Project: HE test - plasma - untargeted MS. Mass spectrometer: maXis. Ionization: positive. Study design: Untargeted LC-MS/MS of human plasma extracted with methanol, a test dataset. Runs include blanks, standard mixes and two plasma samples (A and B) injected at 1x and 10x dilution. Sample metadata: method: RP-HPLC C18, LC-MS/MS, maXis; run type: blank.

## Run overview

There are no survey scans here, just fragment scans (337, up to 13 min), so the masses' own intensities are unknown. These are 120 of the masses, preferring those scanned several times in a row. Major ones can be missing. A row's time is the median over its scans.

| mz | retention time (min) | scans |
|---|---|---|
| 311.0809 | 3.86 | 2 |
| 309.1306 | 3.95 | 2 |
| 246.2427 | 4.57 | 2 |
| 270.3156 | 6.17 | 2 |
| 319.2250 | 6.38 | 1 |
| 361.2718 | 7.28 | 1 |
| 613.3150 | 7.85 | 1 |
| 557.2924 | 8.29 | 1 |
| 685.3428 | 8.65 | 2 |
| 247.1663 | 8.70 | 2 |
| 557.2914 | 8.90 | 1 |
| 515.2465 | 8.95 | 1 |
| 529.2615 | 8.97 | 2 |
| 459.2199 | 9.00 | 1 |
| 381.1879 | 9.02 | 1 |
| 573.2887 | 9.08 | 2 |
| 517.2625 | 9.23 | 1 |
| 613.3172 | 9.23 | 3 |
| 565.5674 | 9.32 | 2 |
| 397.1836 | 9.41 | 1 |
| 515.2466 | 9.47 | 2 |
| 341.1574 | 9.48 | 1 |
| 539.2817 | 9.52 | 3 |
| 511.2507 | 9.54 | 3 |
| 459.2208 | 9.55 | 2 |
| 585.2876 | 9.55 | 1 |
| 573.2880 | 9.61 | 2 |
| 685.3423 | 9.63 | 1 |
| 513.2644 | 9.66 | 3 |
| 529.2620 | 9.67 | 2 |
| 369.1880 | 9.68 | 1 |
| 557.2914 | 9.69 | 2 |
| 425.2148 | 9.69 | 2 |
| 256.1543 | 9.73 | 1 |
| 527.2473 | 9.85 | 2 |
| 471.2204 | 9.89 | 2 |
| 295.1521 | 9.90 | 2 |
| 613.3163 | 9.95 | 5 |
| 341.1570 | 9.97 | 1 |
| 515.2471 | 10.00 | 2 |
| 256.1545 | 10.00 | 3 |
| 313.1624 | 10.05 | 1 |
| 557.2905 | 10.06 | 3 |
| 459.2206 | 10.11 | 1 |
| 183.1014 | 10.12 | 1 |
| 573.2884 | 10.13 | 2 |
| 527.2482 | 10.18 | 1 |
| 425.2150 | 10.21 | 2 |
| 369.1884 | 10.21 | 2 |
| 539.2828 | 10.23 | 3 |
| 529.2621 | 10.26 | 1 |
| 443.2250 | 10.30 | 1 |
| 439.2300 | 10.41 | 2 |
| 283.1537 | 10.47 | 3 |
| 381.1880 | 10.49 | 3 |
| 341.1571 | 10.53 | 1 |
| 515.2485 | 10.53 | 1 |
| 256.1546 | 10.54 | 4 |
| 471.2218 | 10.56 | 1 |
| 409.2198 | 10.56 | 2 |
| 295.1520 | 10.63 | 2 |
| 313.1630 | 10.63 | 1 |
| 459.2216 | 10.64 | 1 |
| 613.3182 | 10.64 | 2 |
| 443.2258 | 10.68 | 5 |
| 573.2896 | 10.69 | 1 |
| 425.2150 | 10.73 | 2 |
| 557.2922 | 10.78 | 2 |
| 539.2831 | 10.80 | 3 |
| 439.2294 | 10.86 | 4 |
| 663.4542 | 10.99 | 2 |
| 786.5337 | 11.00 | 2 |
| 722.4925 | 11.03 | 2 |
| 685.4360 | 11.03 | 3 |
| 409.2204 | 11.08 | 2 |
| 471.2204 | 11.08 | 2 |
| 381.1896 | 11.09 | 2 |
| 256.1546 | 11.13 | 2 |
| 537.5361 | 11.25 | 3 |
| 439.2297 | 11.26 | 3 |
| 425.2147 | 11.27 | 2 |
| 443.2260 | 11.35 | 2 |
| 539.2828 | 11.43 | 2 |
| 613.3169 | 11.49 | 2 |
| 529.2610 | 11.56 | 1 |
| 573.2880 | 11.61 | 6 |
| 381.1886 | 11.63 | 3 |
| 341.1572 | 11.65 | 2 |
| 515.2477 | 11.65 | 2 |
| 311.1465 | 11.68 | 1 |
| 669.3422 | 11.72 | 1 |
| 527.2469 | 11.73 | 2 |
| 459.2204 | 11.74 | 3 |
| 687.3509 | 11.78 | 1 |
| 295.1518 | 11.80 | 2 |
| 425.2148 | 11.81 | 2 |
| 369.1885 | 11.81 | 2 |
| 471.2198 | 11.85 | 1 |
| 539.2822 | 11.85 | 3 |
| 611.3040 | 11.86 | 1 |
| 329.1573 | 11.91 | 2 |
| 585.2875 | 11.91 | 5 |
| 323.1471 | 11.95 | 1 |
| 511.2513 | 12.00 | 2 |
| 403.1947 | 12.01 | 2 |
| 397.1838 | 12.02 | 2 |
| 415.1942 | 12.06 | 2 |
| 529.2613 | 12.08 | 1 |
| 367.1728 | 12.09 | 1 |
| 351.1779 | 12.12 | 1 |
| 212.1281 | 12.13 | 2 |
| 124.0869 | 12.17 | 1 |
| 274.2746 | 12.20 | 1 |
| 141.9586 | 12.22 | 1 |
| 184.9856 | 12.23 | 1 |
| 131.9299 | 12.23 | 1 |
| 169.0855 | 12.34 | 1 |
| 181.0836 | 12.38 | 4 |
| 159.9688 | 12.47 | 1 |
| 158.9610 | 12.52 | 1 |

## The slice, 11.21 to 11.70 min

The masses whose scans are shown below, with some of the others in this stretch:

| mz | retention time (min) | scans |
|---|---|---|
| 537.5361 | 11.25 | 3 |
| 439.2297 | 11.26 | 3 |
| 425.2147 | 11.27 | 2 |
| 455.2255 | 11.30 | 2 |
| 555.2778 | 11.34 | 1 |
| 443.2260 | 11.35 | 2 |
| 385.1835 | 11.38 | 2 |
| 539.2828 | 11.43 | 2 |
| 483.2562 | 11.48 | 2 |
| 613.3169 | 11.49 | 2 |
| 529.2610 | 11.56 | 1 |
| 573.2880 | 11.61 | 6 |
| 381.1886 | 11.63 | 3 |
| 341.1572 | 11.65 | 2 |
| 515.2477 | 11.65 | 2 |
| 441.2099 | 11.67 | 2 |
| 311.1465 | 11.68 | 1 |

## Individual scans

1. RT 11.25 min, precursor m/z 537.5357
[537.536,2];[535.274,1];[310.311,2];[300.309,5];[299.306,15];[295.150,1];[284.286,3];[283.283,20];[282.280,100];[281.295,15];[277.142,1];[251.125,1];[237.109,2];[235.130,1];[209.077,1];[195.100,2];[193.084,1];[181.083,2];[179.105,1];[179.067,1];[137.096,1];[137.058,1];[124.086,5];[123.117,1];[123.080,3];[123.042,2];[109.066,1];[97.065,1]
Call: Tentatively N-[2-(hexadecanoylamino)ethyl]hexadecanamide, CCCCCCCCCCCCCCCC(=O)NCCNC(=O)CCCCCCCCCCCCCCC or a related isomer (C34H68N2O2, [M+H]+). Confidence 0.67. Likely class: Fatty Acyls.
Assigned peaks:
- 537.536 precursor
- 299.306 C18H39N2O+
- 282.280 C18H36NO+
- 281.295 C18H37N2+

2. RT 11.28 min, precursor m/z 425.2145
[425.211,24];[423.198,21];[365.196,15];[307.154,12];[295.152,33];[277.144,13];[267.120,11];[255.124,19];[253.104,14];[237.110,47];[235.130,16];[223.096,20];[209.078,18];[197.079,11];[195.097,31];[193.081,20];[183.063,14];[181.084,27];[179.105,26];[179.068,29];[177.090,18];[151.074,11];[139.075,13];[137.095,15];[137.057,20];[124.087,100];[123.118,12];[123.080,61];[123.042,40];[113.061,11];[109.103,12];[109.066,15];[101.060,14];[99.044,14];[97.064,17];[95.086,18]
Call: Likely formula C20H34O8 ([M+Na]+, ion C20H34NaO8+). This scan alone may not settle the call. Confidence 0.85.
Assigned peaks:
- 425.211 precursor
- 365.196 C20H29O6+
- 307.154 C17H23O5+
- 151.074 C7H12NaO2+
- 101.060 C5H9O2+
- 99.044 C5H7O2+
- 97.064 C6H9O+
- 95.086 C7H11+

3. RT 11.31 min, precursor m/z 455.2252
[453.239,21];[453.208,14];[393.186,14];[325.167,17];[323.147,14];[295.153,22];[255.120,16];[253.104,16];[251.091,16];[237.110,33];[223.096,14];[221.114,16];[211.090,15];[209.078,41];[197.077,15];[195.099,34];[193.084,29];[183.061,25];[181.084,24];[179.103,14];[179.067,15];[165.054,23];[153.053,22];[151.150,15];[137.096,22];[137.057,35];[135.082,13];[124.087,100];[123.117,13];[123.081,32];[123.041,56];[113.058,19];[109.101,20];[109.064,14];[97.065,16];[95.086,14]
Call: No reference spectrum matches. No formula scored well. Low-mass fragments fit 123.117 C9H15+, 109.101 C8H13+, 97.065 C6H9O+, 95.086 C7H11+.

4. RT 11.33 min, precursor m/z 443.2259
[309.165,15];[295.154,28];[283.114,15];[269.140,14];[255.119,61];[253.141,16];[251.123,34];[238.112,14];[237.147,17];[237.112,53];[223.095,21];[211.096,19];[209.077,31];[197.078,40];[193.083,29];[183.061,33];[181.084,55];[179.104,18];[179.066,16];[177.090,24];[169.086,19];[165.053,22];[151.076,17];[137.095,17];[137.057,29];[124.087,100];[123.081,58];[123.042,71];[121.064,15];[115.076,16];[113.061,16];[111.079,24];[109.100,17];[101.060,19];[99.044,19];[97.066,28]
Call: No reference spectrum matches. No formula scored well. Low-mass fragments fit 169.086 C9H13O3+, 115.076 C6H11O2+, 101.060 C5H9O2+, 99.044 C5H7O2+.

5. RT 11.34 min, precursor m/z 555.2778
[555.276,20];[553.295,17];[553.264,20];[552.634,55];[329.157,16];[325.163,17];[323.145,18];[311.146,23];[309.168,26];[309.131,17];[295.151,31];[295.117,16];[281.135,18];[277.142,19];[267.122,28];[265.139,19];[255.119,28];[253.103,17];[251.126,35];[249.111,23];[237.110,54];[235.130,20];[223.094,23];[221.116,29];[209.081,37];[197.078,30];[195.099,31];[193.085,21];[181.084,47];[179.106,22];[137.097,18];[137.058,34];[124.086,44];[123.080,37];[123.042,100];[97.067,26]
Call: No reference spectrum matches. No formula scored well.

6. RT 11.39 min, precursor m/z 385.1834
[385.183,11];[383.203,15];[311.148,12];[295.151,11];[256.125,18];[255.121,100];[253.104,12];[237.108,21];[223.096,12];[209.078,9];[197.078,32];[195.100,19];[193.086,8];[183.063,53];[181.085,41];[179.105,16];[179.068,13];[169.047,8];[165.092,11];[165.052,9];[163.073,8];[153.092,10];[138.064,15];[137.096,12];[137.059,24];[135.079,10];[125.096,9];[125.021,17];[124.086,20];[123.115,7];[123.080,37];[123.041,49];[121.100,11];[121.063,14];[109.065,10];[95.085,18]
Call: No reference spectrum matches. No formula scored well. Low-mass fragments fit 125.096 C8H13O+, 109.065 C7H9O+, 95.085 C7H11+.

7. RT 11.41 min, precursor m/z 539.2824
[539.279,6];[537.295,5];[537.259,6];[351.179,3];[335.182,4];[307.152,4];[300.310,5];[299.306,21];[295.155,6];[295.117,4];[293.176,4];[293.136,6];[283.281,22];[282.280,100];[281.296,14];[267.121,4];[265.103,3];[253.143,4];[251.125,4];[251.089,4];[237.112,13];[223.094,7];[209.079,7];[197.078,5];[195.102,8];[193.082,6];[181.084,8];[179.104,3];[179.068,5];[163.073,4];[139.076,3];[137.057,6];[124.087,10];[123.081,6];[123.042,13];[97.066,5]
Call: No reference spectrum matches. No formula scored well.

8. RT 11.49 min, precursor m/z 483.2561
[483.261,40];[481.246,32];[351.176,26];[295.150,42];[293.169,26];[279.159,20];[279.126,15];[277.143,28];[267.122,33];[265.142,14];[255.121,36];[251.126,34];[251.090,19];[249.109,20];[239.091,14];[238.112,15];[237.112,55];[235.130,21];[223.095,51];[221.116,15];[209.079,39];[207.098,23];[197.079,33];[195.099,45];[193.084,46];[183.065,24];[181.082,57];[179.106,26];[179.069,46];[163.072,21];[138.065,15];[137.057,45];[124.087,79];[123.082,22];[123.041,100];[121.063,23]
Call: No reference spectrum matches. No formula scored well.

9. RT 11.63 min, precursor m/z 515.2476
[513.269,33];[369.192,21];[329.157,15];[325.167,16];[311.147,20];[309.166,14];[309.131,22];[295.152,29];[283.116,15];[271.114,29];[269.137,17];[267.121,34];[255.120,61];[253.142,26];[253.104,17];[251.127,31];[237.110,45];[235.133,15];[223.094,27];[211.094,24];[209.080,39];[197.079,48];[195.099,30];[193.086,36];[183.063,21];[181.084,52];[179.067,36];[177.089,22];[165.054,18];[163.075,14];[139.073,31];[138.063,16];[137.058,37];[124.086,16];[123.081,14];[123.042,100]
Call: Tentative composition C21H35N6O9+. The call may need more than this one scan. Confidence 0.65.
Assigned peaks:
- 329.157 C12H21N6O5+ (C9H14O4 lost)
- 325.167 C18H21N4O2+
- 311.147 C12H19N6O4+
- 309.131 C12H17N6O4+
- 269.137 C12H19N3O4+•
- 253.142 C12H19N3O3+•
- 211.094 C7H11N6O2+

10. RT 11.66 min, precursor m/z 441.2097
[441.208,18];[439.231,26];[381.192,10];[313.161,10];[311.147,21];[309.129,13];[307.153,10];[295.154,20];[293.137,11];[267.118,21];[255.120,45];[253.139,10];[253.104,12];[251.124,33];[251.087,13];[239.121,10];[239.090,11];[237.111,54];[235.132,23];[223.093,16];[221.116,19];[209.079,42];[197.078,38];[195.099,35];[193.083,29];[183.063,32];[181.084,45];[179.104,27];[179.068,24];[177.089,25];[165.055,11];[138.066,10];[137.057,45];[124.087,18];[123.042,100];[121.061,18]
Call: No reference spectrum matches. No formula scored well. Low-mass fragments fit 138.066 C6H8N3O+.

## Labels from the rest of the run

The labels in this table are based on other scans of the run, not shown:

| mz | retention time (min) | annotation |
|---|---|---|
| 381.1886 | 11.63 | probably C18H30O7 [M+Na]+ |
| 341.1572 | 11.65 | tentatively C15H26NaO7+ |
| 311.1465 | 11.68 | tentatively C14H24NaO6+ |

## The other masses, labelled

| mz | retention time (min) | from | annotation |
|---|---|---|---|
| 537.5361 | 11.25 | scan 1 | tentatively N-[2-(hexadecanoylamino)ethyl]hexadecanamide or an isomer, C34H68N2O2 [M+H]+, usually a lab contaminant |
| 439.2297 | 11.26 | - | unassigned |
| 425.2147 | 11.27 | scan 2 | probably C20H34O8 [M+Na]+ |
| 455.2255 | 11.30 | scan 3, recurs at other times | unassigned (perhaps background, or a peak's tail) |
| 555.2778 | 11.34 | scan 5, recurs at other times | unassigned (perhaps background, or a peak's tail) |
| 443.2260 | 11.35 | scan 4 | unassigned |
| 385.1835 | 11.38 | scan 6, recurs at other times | unassigned (perhaps background, or a peak's tail) |
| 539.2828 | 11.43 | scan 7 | unassigned |
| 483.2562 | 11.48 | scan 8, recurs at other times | unassigned (perhaps background, or a peak's tail) |
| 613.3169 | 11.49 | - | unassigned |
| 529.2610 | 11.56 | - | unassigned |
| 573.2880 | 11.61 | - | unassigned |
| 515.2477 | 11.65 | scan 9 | tentatively C21H35N6O9+ |
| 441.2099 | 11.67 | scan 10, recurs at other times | unassigned (perhaps background, or a peak's tail) |